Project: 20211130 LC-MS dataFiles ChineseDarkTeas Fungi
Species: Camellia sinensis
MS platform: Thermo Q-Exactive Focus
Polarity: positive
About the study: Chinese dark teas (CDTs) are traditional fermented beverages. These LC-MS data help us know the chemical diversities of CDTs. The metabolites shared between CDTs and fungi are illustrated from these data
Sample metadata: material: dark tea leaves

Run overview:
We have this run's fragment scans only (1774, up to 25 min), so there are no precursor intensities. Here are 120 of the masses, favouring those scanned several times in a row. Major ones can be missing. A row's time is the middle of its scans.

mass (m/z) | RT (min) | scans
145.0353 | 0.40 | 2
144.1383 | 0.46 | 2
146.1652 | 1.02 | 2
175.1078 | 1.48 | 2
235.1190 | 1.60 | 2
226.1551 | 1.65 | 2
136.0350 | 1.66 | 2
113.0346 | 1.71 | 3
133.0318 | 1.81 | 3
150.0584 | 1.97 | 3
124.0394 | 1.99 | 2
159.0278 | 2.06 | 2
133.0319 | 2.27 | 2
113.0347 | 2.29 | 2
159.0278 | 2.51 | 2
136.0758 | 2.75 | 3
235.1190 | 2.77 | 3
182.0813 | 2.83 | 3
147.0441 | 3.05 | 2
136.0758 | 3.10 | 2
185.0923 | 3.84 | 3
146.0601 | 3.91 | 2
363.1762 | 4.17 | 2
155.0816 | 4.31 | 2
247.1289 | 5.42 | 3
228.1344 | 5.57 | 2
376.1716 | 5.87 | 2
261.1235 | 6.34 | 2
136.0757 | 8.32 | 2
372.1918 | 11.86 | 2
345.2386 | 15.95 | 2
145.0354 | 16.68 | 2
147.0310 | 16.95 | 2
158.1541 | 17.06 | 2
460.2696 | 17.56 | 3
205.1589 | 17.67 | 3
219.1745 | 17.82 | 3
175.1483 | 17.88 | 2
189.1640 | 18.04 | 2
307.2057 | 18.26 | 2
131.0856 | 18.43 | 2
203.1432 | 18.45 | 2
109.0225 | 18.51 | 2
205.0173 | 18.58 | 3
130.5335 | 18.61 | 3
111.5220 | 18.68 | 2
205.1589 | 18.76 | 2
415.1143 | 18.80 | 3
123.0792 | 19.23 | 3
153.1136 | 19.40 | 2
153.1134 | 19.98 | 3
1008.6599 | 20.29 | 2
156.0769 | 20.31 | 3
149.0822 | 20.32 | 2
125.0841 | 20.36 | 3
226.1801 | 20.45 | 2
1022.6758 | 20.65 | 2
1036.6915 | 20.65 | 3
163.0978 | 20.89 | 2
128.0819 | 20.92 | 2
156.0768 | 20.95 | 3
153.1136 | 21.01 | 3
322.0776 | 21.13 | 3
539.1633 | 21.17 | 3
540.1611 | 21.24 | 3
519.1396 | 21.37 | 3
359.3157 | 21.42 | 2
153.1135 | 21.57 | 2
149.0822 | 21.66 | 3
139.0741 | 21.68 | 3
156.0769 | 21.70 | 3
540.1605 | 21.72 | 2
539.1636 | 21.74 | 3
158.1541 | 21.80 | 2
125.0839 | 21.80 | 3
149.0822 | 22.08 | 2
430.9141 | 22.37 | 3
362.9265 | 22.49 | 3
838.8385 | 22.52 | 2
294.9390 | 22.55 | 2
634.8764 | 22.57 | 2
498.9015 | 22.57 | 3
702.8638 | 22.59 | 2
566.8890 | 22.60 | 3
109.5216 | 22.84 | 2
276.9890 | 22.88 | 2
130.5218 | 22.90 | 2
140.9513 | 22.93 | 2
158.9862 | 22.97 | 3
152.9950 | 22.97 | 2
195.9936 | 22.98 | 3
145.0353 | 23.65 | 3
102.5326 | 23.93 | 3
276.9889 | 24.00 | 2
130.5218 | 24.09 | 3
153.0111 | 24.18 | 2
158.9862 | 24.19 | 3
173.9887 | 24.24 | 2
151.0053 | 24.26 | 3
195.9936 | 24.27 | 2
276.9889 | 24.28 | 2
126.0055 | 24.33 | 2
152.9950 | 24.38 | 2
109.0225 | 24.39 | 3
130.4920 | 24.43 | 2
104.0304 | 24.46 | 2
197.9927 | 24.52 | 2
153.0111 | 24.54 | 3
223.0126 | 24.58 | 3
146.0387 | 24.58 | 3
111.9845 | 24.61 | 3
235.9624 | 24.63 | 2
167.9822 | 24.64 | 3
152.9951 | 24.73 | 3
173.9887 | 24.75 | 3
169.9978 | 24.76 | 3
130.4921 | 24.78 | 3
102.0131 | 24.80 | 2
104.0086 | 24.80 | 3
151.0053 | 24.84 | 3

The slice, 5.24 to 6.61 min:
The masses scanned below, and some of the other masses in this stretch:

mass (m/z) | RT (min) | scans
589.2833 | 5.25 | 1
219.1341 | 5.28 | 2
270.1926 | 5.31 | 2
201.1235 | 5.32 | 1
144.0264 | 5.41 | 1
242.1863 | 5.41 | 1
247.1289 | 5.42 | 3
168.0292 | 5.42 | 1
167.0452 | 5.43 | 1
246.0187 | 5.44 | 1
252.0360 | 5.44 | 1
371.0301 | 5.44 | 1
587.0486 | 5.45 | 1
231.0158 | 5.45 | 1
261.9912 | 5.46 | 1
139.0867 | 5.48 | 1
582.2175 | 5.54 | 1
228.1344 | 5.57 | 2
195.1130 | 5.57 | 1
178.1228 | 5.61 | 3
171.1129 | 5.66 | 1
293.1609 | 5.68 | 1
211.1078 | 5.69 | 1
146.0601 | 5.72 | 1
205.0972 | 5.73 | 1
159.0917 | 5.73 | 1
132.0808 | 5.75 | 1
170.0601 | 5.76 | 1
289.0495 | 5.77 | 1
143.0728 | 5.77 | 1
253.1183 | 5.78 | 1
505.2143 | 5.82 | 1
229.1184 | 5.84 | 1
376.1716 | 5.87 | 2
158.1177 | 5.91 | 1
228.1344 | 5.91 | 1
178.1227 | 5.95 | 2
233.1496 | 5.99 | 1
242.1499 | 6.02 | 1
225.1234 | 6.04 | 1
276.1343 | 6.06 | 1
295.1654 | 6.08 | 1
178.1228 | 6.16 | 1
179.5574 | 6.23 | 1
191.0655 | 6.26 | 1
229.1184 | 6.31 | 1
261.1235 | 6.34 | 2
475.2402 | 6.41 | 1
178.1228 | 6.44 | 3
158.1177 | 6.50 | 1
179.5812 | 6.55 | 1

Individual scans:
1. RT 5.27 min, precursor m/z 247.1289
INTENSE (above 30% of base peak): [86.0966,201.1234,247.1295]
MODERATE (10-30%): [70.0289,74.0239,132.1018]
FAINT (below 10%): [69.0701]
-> C10H19N2O5+; most likely C10H18N2O5 as [M+H]+. No structure assigned.
Assigned peaks: m/z 247.1295 C10H19N2O5+ (precursor); m/z 201.1234 C9H17N2O3+ (loss of CH2O2); m/z 132.1018 C6H14NO2+; m/z 86.0966 C5H12N+; m/z 74.0239 C2H4NO2+; m/z 70.0289 C3H4NO+; m/z 69.0701 C5H9+
Ranked candidates for C10H18N2O5 [M+H]+: beta-Aspartylleucine, CC(C)CC(NC(=O)CC(N)C(=O)O)C(=O)O (0.43); Asp-Ile, CCC(C)C(NC(=O)C(N)CC(=O)O)C(=O)O (0.03); something else (0.54)

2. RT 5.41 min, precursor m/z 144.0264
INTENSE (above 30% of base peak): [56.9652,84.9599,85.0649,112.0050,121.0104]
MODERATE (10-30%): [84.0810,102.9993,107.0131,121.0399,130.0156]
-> No confident match or formula.

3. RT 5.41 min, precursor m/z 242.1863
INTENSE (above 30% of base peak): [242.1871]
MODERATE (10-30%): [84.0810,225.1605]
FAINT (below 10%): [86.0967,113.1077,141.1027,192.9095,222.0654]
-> The ion is C12H24N3O2+.
Assigned peaks: m/z 242.1871 C12H24N3O2+ (precursor); m/z 225.1605 C12H21N2O2+ (loss of NH3); m/z 141.1027 C7H13N2O+; m/z 113.1077 C6H13N2+; m/z 86.0967 C5H12N+; m/z 84.0810 C5H10N+

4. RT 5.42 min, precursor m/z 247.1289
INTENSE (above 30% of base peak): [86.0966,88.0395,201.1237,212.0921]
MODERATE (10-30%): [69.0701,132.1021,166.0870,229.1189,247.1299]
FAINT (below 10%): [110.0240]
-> C10H19N2O5+; most likely C10H18N2O5 as [M+H]+. No structure assigned.
Assigned peaks: m/z 247.1299 C10H19N2O5+ (precursor); m/z 229.1189 C10H17N2O4+ (loss of H2O); m/z 212.0921 C10H14NO4+ (loss of H2O + NH3); m/z 201.1237 C9H17N2O3+ (loss of CH2O2); m/z 166.0870 C9H12NO2+; m/z 132.1021 C6H14NO2+; m/z 110.0240 C5H4NO2+; m/z 88.0395 C3H6NO2+; m/z 86.0966 C5H12N+; m/z 69.0701 C5H9+
Ranked candidates for C10H18N2O5 [M+H]+: beta-Aspartylleucine, CC(C)CC(NC(=O)CC(N)C(=O)O)C(=O)O (0.43); Asp-Ile, CCC(C)C(NC(=O)C(N)CC(=O)O)C(=O)O (0.03); something else (0.54)

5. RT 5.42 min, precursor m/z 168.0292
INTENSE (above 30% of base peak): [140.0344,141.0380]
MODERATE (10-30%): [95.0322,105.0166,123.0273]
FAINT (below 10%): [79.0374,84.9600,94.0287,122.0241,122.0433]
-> The ion is C7H6NO4+.

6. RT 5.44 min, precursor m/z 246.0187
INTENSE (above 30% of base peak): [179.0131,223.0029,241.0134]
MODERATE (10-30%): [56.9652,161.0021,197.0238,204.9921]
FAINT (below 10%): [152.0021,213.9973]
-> Reads as metal adduct ion.

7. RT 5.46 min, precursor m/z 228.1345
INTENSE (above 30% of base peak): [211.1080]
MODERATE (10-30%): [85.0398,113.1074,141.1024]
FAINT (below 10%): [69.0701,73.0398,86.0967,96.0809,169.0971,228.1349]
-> C10H18N3O3+; most likely C10H17N3O3 as [M+H]+. No structure assigned. Class: Carboxylic acids and derivatives.
Assigned peaks: m/z 228.1349 C10H18N3O3+ (precursor); m/z 211.1080 C10H15N2O3+ (loss of NH3); m/z 169.0971 C8H13N2O2+ (loss of C2H5NO); m/z 141.1024 C7H13N2O+ (loss of C3H5NO2); m/z 113.1074 C6H13N2+; m/z 96.0809 C6H10N+; m/z 85.0398 C3H5N2O+; m/z 69.0701 C5H9+
Ranked candidates for C10H17N3O3 [M+H]+: Cordycedipeptide A, CCC(C)C1NC(=O)C(CC(N)=O)NC1=O (0.39); CC(C)CC1NC(=O)C(CC(N)=O)NC1=O (0.20); something else (0.41)

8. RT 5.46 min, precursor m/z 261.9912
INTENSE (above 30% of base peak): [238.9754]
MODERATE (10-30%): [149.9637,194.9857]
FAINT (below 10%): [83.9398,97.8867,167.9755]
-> Reads as inorganic or metal-containing ion.

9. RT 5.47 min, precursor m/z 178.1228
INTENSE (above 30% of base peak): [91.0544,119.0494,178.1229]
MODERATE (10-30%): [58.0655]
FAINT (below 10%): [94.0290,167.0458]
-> The ion is C11H16NO+.
Assigned peaks: m/z 178.1229 C11H16NO+ (precursor); m/z 119.0494 C8H7O+ (loss of C3H9N); m/z 94.0290 C5H4NO+ (loss of C6H12); m/z 91.0544 C7H7+ (loss of C4H9NO); m/z 58.0655 C3H8N+
Ranked candidates for C11H16NO [M]+: (3-formylphenyl)methyl-trimethylazanium, C[N+](C)(C)Cc1cccc(C=O)c1 (0.34); (2-formylphenyl)methyl-trimethylazanium, C[N+](C)(C)Cc1ccccc1C=O (0.27); trimethyl(phenacyl)azanium, C[N+](C)(C)CC(=O)c1ccccc1 (0.16); (4-formylphenyl)methyl-trimethylazanium, C[N+](C)(C)Cc1ccc(C=O)cc1 (0.04); something else (0.19)

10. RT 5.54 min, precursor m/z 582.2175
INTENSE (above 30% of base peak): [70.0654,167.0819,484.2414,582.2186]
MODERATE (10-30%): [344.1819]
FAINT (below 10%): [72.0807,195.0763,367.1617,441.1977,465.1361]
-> C21H37N5O12P+; most likely C21H36N5O12P as [M+H]+. No structure assigned.
Assigned peaks: m/z 582.2186 C21H37N5O12P+ (precursor); m/z 484.2414 C21H34N5O8+ (loss of H3PO4); m/z 344.1819 C15H26N3O6+; m/z 167.0819 C8H11N2O2+; m/z 70.0654 C4H8N+

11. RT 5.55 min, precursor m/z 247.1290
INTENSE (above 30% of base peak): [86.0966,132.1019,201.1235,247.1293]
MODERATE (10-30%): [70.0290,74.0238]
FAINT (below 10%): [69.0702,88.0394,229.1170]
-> C10H19N2O5+; most likely C10H18N2O5 as [M+H]+. No structure assigned.
Assigned peaks: m/z 247.1293 C10H19N2O5+ (precursor); m/z 201.1235 C9H17N2O3+ (loss of CH2O2); m/z 132.1019 C6H14NO2+; m/z 88.0394 C3H6NO2+; m/z 86.0966 C5H12N+; m/z 74.0238 C2H4NO2+; m/z 70.0290 C3H4NO+; m/z 69.0702 C5H9+
Ranked candidates for C10H18N2O5 [M+H]+: beta-Aspartylleucine, CC(C)CC(NC(=O)CC(N)C(=O)O)C(=O)O (0.43); Asp-Ile, CCC(C)C(NC(=O)C(N)CC(=O)O)C(=O)O (0.03); something else (0.54)

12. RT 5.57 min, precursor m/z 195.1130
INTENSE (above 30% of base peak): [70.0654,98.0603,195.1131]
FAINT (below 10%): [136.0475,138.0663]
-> The ion is C10H15N2O2+. Class: Carboxylic acids and derivatives.
Assigned peaks: m/z 195.1131 C10H15N2O2+ (precursor); m/z 98.0603 C5H8NO+ (loss of C5H7NO); m/z 70.0654 C4H8N+

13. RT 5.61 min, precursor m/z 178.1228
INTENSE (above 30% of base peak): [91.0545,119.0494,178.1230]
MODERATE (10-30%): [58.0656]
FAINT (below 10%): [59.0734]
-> The ion is C11H16NO+. Class: Benzene and substituted derivatives.
Assigned peaks: m/z 178.1230 C11H16NO+ (precursor); m/z 119.0494 C8H7O+ (loss of C3H9N); m/z 91.0545 C7H7+ (loss of C4H9NO); m/z 58.0656 C3H8N+
Ranked candidates for C11H16NO [M]+: (3-formylphenyl)methyl-trimethylazanium, C[N+](C)(C)Cc1cccc(C=O)c1 (0.34); (2-formylphenyl)methyl-trimethylazanium, C[N+](C)(C)Cc1ccccc1C=O (0.27); trimethyl(phenacyl)azanium, C[N+](C)(C)CC(=O)c1ccccc1 (0.16); (4-formylphenyl)methyl-trimethylazanium, C[N+](C)(C)Cc1ccc(C=O)cc1 (0.04); something else (0.19)

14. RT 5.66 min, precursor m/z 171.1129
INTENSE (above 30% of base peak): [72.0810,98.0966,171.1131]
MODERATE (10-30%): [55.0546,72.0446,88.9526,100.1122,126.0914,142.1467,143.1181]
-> The ion is C8H15N2O2+.
Assigned peaks: m/z 171.1131 C8H15N2O2+ (precursor); m/z 143.1181 C7H15N2O+ (loss of CO); m/z 126.0914 C7H12NO+ (loss of CH3NO); m/z 100.1122 C6H14N+ (loss of C2HNO2); m/z 98.0966 C6H12N+ (loss of C2H3NO2); m/z 72.0810 C4H10N+ (loss of C4H5NO2); m/z 72.0446 C3H6NO+ (loss of C5H9NO); m/z 55.0546 C4H7+

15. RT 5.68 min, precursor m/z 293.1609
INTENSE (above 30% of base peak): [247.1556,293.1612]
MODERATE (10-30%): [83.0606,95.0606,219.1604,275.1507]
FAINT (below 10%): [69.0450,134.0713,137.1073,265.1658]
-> The ion is C14H21N4O3+. Class: Carboxylic acids and derivatives.
Assigned peaks: m/z 293.1612 C14H21N4O3+ (precursor); m/z 275.1507 C14H19N4O2+ (loss of H2O); m/z 265.1658 C13H21N4O2+ (loss of CO); m/z 247.1556 C13H19N4O+ (loss of CH2O2); m/z 219.1604 C12H19N4+ (loss of C2H2O3); m/z 137.1073 C8H13N2+; m/z 134.0713 C7H8N3+; m/z 95.0606 C5H7N2+; m/z 83.0606 C4H7N2+; m/z 69.0450 C3H5N2+
Ranked candidates for C14H20N4O3 [M+H]+: CC(C)CC1NC=CN(C(Cc2cnc[nH]2)C(=O)O)C1=O (in silico) (0.10); something else (0.90)

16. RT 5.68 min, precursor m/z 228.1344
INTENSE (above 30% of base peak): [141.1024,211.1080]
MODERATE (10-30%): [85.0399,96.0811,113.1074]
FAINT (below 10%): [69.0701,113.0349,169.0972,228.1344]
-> C10H18N3O3+; most likely C10H17N3O3 as [M+H]+. No structure assigned. Class: Carboxylic acids and derivatives.
Assigned peaks: m/z 228.1344 C10H18N3O3+ (precursor); m/z 211.1080 C10H15N2O3+ (loss of NH3); m/z 141.1024 C7H13N2O+ (loss of C3H5NO2); m/z 113.1074 C6H13N2+; m/z 113.0349 C4H5N2O2+; m/z 96.0811 C6H10N+; m/z 85.0399 C3H5N2O+
Ranked candidates for C10H17N3O3 [M+H]+: Cordycedipeptide A, CCC(C)C1NC(=O)C(CC(N)=O)NC1=O (0.39); CC(C)CC1NC(=O)C(CC(N)=O)NC1=O (0.20); something else (0.41)

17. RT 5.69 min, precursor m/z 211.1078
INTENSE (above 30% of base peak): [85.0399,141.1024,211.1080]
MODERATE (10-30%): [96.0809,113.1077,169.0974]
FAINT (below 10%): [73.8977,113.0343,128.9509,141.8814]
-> The ion is C10H15N2O3+. Class: Carboxylic acids and derivatives.
Assigned peaks: m/z 211.1080 C10H15N2O3+ (precursor); m/z 169.0974 C8H13N2O2+ (loss of C2H2O); m/z 141.1024 C7H13N2O+ (loss of C3H2O2); m/z 113.1077 C6H13N2+ (loss of C4H2O3); m/z 113.0343 C4H5N2O2+ (loss of C6H10O); m/z 96.0809 C6H10N+; m/z 85.0399 C3H5N2O+
Ranked candidates for C10H14N2O3 [M+H]+: 1-acetyl-3-(2-methylpropylidene)piperazine-2,5-dione, CC(=O)N1CC(=O)NC(=CC(C)C)C1=O (0.15); something else (0.85)

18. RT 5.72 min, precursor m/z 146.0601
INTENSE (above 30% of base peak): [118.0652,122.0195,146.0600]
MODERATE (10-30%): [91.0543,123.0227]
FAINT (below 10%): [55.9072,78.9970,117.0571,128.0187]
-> The ion is C9H8NO+. Class: Indoles and derivatives. A better scan would help confirm this.
Assigned peaks: m/z 146.0600 C9H8NO+ (precursor); m/z 118.0652 C8H8N+ (loss of CO); m/z 91.0543 C7H7+ (loss of C2HNO)

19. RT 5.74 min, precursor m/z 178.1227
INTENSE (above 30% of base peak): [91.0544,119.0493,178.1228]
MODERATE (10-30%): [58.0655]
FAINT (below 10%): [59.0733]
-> The ion is C11H16NO+.
Assigned peaks: m/z 178.1228 C11H16NO+ (precursor); m/z 119.0493 C8H7O+ (loss of C3H9N); m/z 91.0544 C7H7+ (loss of C4H9NO); m/z 58.0655 C3H8N+
Ranked candidates for C11H16NO [M]+: (3-formylphenyl)methyl-trimethylazanium, C[N+](C)(C)Cc1cccc(C=O)c1 (0.34); (2-formylphenyl)methyl-trimethylazanium, C[N+](C)(C)Cc1ccccc1C=O (0.27); trimethyl(phenacyl)azanium, C[N+](C)(C)CC(=O)c1ccccc1 (0.16); (4-formylphenyl)methyl-trimethylazanium, C[N+](C)(C)Cc1ccc(C=O)cc1 (0.04); something else (0.19)

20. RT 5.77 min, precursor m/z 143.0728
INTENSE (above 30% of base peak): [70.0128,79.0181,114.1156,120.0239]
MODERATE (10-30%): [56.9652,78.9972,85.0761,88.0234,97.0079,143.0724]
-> Unknown.

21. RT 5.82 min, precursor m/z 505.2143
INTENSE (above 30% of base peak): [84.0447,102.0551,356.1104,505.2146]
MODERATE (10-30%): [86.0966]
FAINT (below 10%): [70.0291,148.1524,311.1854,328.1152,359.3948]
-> C20H33N4O11+; most likely C20H32N4O11 as [M+H]+. No structure assigned.
Assigned peaks: m/z 505.2146 C20H33N4O11+ (precursor); m/z 356.1104 C14H18N3O8+; m/z 328.1152 C13H18N3O7+; m/z 311.1854 C17H27O5+; m/z 102.0551 C4H8NO2+; m/z 86.0966 C5H12N+; m/z 84.0447 C4H6NO+; m/z 70.0291 C3H4NO+
Ranked candidates for C20H32N4O11 [M+H]+: CC(C)CC(NC(=O)C(CCC(=O)O)NC(=O)C(CC(=O)O)NC(=O)C(N)CCC(=O)O)C(=O)O (in silico) (0.07); CCC(C)C(NC(=O)C(CCC(=O)O)NC(=O)C(CC(=O)O)NC(=O)C(N)CCC(=O)O)C(=O)O (in silico) (0.04); something else (0.89)

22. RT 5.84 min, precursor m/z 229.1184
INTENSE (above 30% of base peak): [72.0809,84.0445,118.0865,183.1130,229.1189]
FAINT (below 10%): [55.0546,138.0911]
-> The ion is C10H17N2O4+. Class: Carboxylic acids and derivatives.
Assigned peaks: m/z 229.1189 C10H17N2O4+ (precursor); m/z 183.1130 C9H15N2O2+ (loss of CH2O2); m/z 138.0911 C8H12NO+ (loss of C2H5NO3); m/z 118.0865 C5H12NO2+; m/z 84.0445 C4H6NO+; m/z 72.0809 C4H10N+; m/z 55.0546 C4H7+
Ranked candidates for C10H16N2O4 [M+H]+: Pyroglutamylvaline, CC(C)C(NC(=O)C1CCC(=O)N1)C(=O)O (0.29); 3-(3,6-dioxo-5-propan-2-ylpiperazin-2-yl)propanoic acid, CC(C)C1NC(=O)C(CCC(=O)O)NC1=O (0.07); something else (0.64)

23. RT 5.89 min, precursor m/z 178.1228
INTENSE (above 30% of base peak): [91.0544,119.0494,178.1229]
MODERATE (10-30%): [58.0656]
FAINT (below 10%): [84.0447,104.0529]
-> The ion is C11H16NO+.
Assigned peaks: m/z 178.1229 C11H16NO+ (precursor); m/z 119.0494 C8H7O+ (loss of C3H9N); m/z 91.0544 C7H7+ (loss of C4H9NO); m/z 84.0447 C4H6NO+ (loss of C7H10); m/z 58.0656 C3H8N+
Ranked candidates for C11H16NO [M]+: (3-formylphenyl)methyl-trimethylazanium, C[N+](C)(C)Cc1cccc(C=O)c1 (0.34); (2-formylphenyl)methyl-trimethylazanium, C[N+](C)(C)Cc1ccccc1C=O (0.27); trimethyl(phenacyl)azanium, C[N+](C)(C)CC(=O)c1ccccc1 (0.16); (4-formylphenyl)methyl-trimethylazanium, C[N+](C)(C)Cc1ccc(C=O)cc1 (0.04); something else (0.19)

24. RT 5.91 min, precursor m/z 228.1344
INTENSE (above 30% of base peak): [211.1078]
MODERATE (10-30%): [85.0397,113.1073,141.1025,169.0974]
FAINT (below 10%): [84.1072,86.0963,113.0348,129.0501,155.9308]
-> C10H18N3O3+; most likely C10H17N3O3 as [M+H]+. No structure assigned. Class: Carboxylic acids and derivatives.
Assigned peaks: m/z 211.1078 C10H15N2O3+ (loss of NH3); m/z 169.0974 C8H13N2O2+ (loss of C2H5NO); m/z 141.1025 C7H13N2O+ (loss of C3H5NO2); m/z 113.1073 C6H13N2+; m/z 113.0348 C4H5N2O2+; m/z 86.0963 C5H12N+; m/z 85.0397 C3H5N2O+
Ranked candidates for C10H17N3O3 [M+H]+: Cordycedipeptide A, CCC(C)C1NC(=O)C(CC(N)=O)NC1=O (0.39); CC(C)CC1NC(=O)C(CC(N)=O)NC1=O (0.20); something else (0.41)

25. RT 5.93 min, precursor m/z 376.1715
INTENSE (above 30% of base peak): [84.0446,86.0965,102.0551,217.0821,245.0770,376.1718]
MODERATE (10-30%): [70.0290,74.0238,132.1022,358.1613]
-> C15H26N3O8+; most likely C15H25N3O8 as [M+H]+. No structure assigned.
Assigned peaks: m/z 376.1718 C15H26N3O8+ (precursor); m/z 358.1613 C15H24N3O7+ (loss of H2O); m/z 245.0770 C9H13N2O6+; m/z 217.0821 C8H13N2O5+; m/z 132.1022 C6H14NO2+; m/z 102.0551 C4H8NO2+; m/z 86.0965 C5H12N+; m/z 84.0446 C4H6NO+; m/z 74.0238 C2H4NO2+; m/z 70.0290 C3H4NO+
Ranked candidates for C15H25N3O8 [M+H]+: Asp-Glu-Ile, CCC(C)C(NC(=O)C(CCC(=O)O)NC(=O)C(N)CC(=O)O)C(=O)O (0.09); Asp-Glu-Leu, CC(C)CC(NC(=O)C(CCC(=O)O)NC(=O)C(N)CC(=O)O)C(=O)O (0.08); something else (0.83)

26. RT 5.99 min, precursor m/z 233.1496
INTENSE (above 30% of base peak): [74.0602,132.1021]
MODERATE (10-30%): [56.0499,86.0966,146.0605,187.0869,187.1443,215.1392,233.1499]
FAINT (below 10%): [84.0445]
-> C10H21N2O4+; most likely C10H20N2O4 as [M+H]+. No structure assigned. Class: Carboxylic acids and derivatives.
Assigned peaks: m/z 233.1499 C10H21N2O4+ (precursor); m/z 215.1392 C10H19N2O3+ (loss of H2O); m/z 187.1443 C9H19N2O2+ (loss of CH2O2); m/z 132.1021 C6H14NO2+; m/z 86.0966 C5H12N+; m/z 84.0445 C4H6NO+; m/z 74.0602 C3H8NO+; m/z 56.0499 C3H6N+

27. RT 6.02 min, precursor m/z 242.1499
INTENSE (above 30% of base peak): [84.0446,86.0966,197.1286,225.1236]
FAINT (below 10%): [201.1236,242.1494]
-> [M+H]+ of C11H19N3O3; a weak lead is CC(C)CC1NC(=O)C(CCC(N)=O)NC1=O or something close to it. Class: Carboxylic acids and derivatives.
Assigned peaks: m/z 242.1494 C11H20N3O3+ (precursor); m/z 225.1236 C11H17N2O3+ (loss of NH3); m/z 201.1236 C9H17N2O3+ (loss of C2H3N); m/z 197.1286 C10H17N2O2+ (loss of CH3NO); m/z 86.0966 C5H12N+; m/z 84.0446 C4H6NO+

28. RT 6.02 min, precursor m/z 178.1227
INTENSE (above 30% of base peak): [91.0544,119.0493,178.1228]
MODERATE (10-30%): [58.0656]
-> The ion is C11H16NO+.
Assigned peaks: m/z 178.1228 C11H16NO+ (precursor); m/z 119.0493 C8H7O+ (loss of C3H9N); m/z 91.0544 C7H7+ (loss of C4H9NO); m/z 58.0656 C3H8N+
Ranked candidates for C11H16NO [M]+: (3-formylphenyl)methyl-trimethylazanium, C[N+](C)(C)Cc1cccc(C=O)c1 (0.34); (2-formylphenyl)methyl-trimethylazanium, C[N+](C)(C)Cc1ccccc1C=O (0.27); trimethyl(phenacyl)azanium, C[N+](C)(C)CC(=O)c1ccccc1 (0.16); (4-formylphenyl)methyl-trimethylazanium, C[N+](C)(C)Cc1ccc(C=O)cc1 (0.04); something else (0.19)

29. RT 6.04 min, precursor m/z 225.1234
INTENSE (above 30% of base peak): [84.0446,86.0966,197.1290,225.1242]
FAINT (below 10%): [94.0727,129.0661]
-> Elutes with scan 27, and together they fit one molecule, C11H19N3O3, as [M+H]+ there and [M+H-NH3]+ here. That would make the ion C11H17N2O3+.
Assigned peaks: m/z 225.1242 C11H17N2O3+ (precursor); m/z 197.1290 C10H17N2O2+ (loss of CO); m/z 129.0661 C5H9N2O2+ (loss of C6H8O); m/z 86.0966 C5H12N+; m/z 84.0446 C4H6NO+
Ranked candidates: Pyroglutamylleucine, CC(C)CC(NC(=O)C1CCC(=O)N1)C(=O)O as [M+H-H2O]+ (0.14); CC(C)CC1NC(=O)C(CCC(=O)O)NC1=O as [M+H-H2O]+ (0.13); CC(C)CC1NC(=O)C2CC(=O)CN2C1=O as [M+H]+ (in silico) (0.03); something else (0.70)

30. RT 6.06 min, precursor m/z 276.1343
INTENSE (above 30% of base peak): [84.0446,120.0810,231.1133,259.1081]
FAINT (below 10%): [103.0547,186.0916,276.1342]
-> The ion is C14H18N3O3+. Class: Carboxylic acids and derivatives.
Assigned peaks: m/z 276.1342 C14H18N3O3+ (precursor); m/z 259.1081 C14H15N2O3+ (loss of NH3); m/z 231.1133 C13H15N2O2+ (loss of CH3NO); m/z 186.0916 C12H12NO+ (loss of C2H6N2O2); m/z 120.0810 C8H10N+; m/z 84.0446 C4H6NO+

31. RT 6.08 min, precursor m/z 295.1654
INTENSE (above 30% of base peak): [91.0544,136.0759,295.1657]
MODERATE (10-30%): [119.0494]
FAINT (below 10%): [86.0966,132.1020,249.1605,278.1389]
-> [M+H]+ of C15H22N2O4: H-Tyr-Leu-OH, CC(C)CC(NC(=O)C(N)Cc1ccc(O)cc1)C(=O)O, or an isomer much like it. Class: Carboxylic acids and derivatives.
Assigned peaks: m/z 295.1657 C15H23N2O4+ (precursor); m/z 278.1389 C15H20NO4+ (loss of NH3); m/z 249.1605 C14H21N2O2+ (loss of CH2O2); m/z 136.0759 C8H10NO+; m/z 119.0494 C8H7O+; m/z 91.0544 C7H7+; m/z 86.0966 C5H12N+
Ranked candidates for C15H22N2O4 [M+H]+: H-Tyr-Leu-OH, CC(C)CC(NC(=O)C(N)Cc1ccc(O)cc1)C(=O)O (0.20); H-Tyr-Ile-OH, CCC(C)C(NC(=O)C(N)Cc1ccc(O)cc1)C(=O)O (0.09); something else (0.71)

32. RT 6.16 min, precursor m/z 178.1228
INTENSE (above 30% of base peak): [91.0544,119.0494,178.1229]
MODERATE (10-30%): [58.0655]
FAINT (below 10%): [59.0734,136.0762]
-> The ion is C11H16NO+.
Assigned peaks: m/z 178.1229 C11H16NO+ (precursor); m/z 136.0762 C8H10NO+ (loss of C3H6); m/z 119.0494 C8H7O+ (loss of C3H9N); m/z 91.0544 C7H7+ (loss of C4H9NO); m/z 58.0655 C3H8N+
Ranked candidates for C11H16NO [M]+: (3-formylphenyl)methyl-trimethylazanium, C[N+](C)(C)Cc1cccc(C=O)c1 (0.34); (2-formylphenyl)methyl-trimethylazanium, C[N+](C)(C)Cc1ccccc1C=O (0.27); trimethyl(phenacyl)azanium, C[N+](C)(C)CC(=O)c1ccccc1 (0.16); (4-formylphenyl)methyl-trimethylazanium, C[N+](C)(C)Cc1ccc(C=O)cc1 (0.04); something else (0.19)

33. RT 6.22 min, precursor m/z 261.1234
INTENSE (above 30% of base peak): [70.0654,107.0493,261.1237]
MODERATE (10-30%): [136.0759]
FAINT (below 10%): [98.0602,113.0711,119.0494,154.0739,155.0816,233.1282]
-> [M+H]+ of cyclo(tyrosyl-prolyl) (C14H16N2O3); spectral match. C(c1ccc(O)cc1)C1N=C(O)C2CCCN2C1=O. (Organic acids and derivatives > Carboxylic acids and derivatives).
Assigned peaks: m/z 261.1237 C14H17N2O3+ (precursor); m/z 233.1282 C13H17N2O2+ (loss of CO); m/z 155.0816 C7H11N2O2+ from *C1N=C(O)C2CCCN2C1=O; m/z 154.0739 C7H10N2O2+•; m/z 136.0759 C8H10NO+ tyrosine immonium; m/z 119.0494 C8H7O+; m/z 113.0711 C5H9N2O+; m/z 107.0493 C7H7O+ hydroxybenzyl; m/z 98.0602 C5H8NO+; m/z 70.0654 C4H8N+ pyrrolinium (proline/pyrrolidine immonium)

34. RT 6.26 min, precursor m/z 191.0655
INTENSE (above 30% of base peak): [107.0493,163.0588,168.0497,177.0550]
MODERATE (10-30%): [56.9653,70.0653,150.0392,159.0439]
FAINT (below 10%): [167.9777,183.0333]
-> Not annotated.

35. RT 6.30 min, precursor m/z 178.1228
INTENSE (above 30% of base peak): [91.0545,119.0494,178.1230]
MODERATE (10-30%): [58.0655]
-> The ion is C11H16NO+.
Assigned peaks: m/z 178.1230 C11H16NO+ (precursor); m/z 119.0494 C8H7O+ (loss of C3H9N); m/z 91.0545 C7H7+ (loss of C4H9NO); m/z 58.0655 C3H8N+
Ranked candidates for C11H16NO [M]+: (3-formylphenyl)methyl-trimethylazanium, C[N+](C)(C)Cc1cccc(C=O)c1 (0.34); (2-formylphenyl)methyl-trimethylazanium, C[N+](C)(C)Cc1ccccc1C=O (0.27); trimethyl(phenacyl)azanium, C[N+](C)(C)CC(=O)c1ccccc1 (0.16); (4-formylphenyl)methyl-trimethylazanium, C[N+](C)(C)Cc1ccc(C=O)cc1 (0.04); something else (0.19)

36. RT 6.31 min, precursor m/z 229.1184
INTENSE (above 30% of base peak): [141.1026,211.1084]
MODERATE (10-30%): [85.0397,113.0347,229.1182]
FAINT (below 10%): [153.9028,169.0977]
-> C10H17N2O4+; most likely C10H16N2O4 as [M+H]+. No structure assigned.
Assigned peaks: m/z 229.1182 C10H17N2O4+ (precursor); m/z 211.1084 C10H15N2O3+ (loss of H2O); m/z 169.0977 C8H13N2O2+ (loss of C2H4O2); m/z 141.1026 C7H13N2O+ (loss of C3H4O3); m/z 113.0347 C4H5N2O2+; m/z 85.0397 C3H5N2O+
Ranked candidates for C10H16N2O4 [M+H]+: CC(C)CC1NC(=O)C(CC(=O)O)NC1=O (0.21); 2-(5-butan-2-yl-3,6-dioxopiperazin-2-yl)acetic acid, CCC(C)C1NC(=O)C(CC(=O)O)NC1=O (in silico) (0.04); something else (0.75)

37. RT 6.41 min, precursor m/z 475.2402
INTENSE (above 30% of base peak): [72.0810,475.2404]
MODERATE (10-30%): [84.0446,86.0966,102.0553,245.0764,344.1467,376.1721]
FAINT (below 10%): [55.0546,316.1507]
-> C20H35N4O9+; most likely C20H34N4O9 as [M+H]+. No structure assigned.
Assigned peaks: m/z 475.2404 C20H35N4O9+ (precursor); m/z 376.1721 C15H26N3O8+ (loss of C5H9NO); m/z 344.1467 C14H22N3O7+; m/z 316.1507 C13H22N3O6+; m/z 245.0764 C9H13N2O6+; m/z 102.0553 C4H8NO2+; m/z 86.0966 C5H12N+; m/z 84.0446 C4H6NO+; m/z 72.0810 C4H10N+; m/z 55.0546 C4H7+

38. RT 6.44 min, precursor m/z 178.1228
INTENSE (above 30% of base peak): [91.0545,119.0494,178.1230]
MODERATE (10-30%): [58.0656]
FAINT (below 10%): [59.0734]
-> The ion is C11H16NO+.
Assigned peaks: m/z 178.1230 C11H16NO+ (precursor); m/z 119.0494 C8H7O+ (loss of C3H9N); m/z 91.0545 C7H7+ (loss of C4H9NO); m/z 58.0656 C3H8N+
Ranked candidates for C11H16NO [M]+: (3-formylphenyl)methyl-trimethylazanium, C[N+](C)(C)Cc1cccc(C=O)c1 (0.34); (2-formylphenyl)methyl-trimethylazanium, C[N+](C)(C)Cc1ccccc1C=O (0.27); trimethyl(phenacyl)azanium, C[N+](C)(C)CC(=O)c1ccccc1 (0.16); (4-formylphenyl)methyl-trimethylazanium, C[N+](C)(C)Cc1ccc(C=O)cc1 (0.04); something else (0.19)

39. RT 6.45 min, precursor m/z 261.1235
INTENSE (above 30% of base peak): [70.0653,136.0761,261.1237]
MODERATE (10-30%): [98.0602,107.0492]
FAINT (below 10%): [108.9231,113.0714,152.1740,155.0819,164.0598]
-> cyclo(tyrosyl-prolyl), C14H16N2O3, [M+H]+, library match (level 2). SMILES C(c1ccc(O)cc1)C1N=C(O)C2CCCN2C1=O.
Assigned peaks: m/z 261.1237 C14H17N2O3+ (precursor); m/z 155.0819 C7H11N2O2+ from *C1N=C(O)C2CCCN2C1=O; m/z 136.0761 C8H10NO+ tyrosine immonium; m/z 113.0714 C5H9N2O+; m/z 107.0492 C7H7O+ hydroxybenzyl; m/z 98.0602 C5H8NO+; m/z 70.0653 C4H8N+ pyrrolinium (proline/pyrrolidine immonium)

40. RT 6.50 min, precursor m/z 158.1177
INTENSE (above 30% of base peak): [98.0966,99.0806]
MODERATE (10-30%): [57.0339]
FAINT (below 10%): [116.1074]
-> C8H16NO2+; most likely C8H15NO2 as [M+H]+. No structure assigned.
Assigned peaks: m/z 99.0806 C6H11O+ (loss of C2H5NO); m/z 98.0966 C6H12N+ (loss of C2H4O2); m/z 57.0339 C3H5O+

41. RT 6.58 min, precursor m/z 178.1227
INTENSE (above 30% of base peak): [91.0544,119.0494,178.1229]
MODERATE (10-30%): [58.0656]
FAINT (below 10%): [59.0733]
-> The ion is C11H16NO+. Class: Benzene and substituted derivatives.
Assigned peaks: m/z 178.1229 C11H16NO+ (precursor); m/z 119.0494 C8H7O+ (loss of C3H9N); m/z 91.0544 C7H7+ (loss of C4H9NO); m/z 58.0656 C3H8N+
Ranked candidates for C11H16NO [M]+: (3-formylphenyl)methyl-trimethylazanium, C[N+](C)(C)Cc1cccc(C=O)c1 (0.34); (2-formylphenyl)methyl-trimethylazanium, C[N+](C)(C)Cc1ccccc1C=O (0.27); trimethyl(phenacyl)azanium, C[N+](C)(C)CC(=O)c1ccccc1 (0.16); (4-formylphenyl)methyl-trimethylazanium, C[N+](C)(C)Cc1ccc(C=O)cc1 (0.04); something else (0.19)

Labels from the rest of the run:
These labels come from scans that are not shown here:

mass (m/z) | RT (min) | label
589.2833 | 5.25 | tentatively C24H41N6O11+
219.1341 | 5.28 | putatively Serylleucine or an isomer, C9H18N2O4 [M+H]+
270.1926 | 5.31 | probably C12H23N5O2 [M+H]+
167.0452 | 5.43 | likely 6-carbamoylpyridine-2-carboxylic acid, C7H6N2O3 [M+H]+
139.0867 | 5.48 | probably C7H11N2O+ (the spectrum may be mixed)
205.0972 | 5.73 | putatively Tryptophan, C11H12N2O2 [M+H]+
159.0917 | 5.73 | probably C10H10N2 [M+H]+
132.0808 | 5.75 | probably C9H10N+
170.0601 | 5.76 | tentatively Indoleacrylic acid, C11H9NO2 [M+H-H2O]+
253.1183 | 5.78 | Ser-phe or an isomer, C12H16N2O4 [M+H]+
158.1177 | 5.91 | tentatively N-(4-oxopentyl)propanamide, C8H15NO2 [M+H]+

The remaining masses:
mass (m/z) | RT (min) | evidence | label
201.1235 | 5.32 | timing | probably [M+H-H2O]+ of the molecule that gives 219.1341 (putatively Serylleucine or an isomer)
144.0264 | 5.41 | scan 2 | not assigned
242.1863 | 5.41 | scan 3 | C12H24N3O2+
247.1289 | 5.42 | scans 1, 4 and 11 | probably C10H18N2O5 [M+H]+
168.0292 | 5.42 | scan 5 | probably C7H6NO4+
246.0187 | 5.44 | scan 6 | probably a metal adduct ion
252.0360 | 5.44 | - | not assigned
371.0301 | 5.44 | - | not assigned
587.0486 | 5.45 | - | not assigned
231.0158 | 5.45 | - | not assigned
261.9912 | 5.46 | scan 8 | probably an inorganic or metal-containing ion
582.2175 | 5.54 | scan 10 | probably C21H36N5O12P [M+H]+
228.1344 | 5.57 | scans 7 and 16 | probably C10H17N3O3 [M+H]+
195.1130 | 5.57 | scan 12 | C10H15N2O2+
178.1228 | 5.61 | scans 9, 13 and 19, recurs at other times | C11H16NO+ (perhaps background, or a peak's tail)
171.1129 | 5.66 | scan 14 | C8H15N2O2+
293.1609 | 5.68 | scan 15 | C14H21N4O3+
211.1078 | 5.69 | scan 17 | C10H15N2O3+
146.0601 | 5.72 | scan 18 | probably C9H8NO+
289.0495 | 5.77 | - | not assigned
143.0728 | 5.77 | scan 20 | not assigned
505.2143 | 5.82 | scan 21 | probably C20H32N4O11 [M+H]+
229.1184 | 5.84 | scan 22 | C10H17N2O4+
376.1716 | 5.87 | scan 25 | probably C15H25N3O8 [M+H]+
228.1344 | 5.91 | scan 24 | probably C10H17N3O3 [M+H]+
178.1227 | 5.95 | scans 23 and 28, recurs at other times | C11H16NO+ (perhaps background, or a peak's tail)
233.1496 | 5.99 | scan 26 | probably C10H20N2O4 [M+H]+
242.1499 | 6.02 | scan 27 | tentatively CC(C)CC1NC(=O)C(CCC(N)=O)NC1=O or an isomer, C11H19N3O3 [M+H]+
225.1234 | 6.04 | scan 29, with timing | probably [M+H-NH3]+ of the molecule that gives 242.1499 (tentatively CC(C)CC1NC(=O)C(CCC(N)=O)NC1=O or an isomer)
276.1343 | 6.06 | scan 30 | C14H18N3O3+
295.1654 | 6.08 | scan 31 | H-Tyr-Leu-OH or an isomer, C15H22N2O4 [M+H]+
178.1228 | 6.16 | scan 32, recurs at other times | C11H16NO+ (perhaps background, or a peak's tail)
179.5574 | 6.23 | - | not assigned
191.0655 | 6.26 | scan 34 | not assigned
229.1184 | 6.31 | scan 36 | probably C10H16N2O4 [M+H]+
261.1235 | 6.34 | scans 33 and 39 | putatively cyclo(tyrosyl-prolyl), C14H16N2O3 [M+H]+
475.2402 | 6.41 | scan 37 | probably C20H34N4O9 [M+H]+
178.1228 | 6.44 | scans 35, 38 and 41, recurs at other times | C11H16NO+ (perhaps background, or a peak's tail)
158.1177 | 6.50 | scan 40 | probably C8H15NO2 [M+H]+
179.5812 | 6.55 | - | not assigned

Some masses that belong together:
- At 5.28 min, 2 masses probably come from one molecule, putatively Serylleucine or an isomer (C9H18N2O4): 219.1341 [M+H]+ and 201.1235 [M+H-H2O]+.
- At 6.02 min, 2 masses probably come from one molecule, tentatively CC(C)CC1NC(=O)C(CCC(N)=O)NC1=O or an isomer (C11H19N3O3): 242.1499 [M+H]+ and 225.1234 [M+H-NH3]+.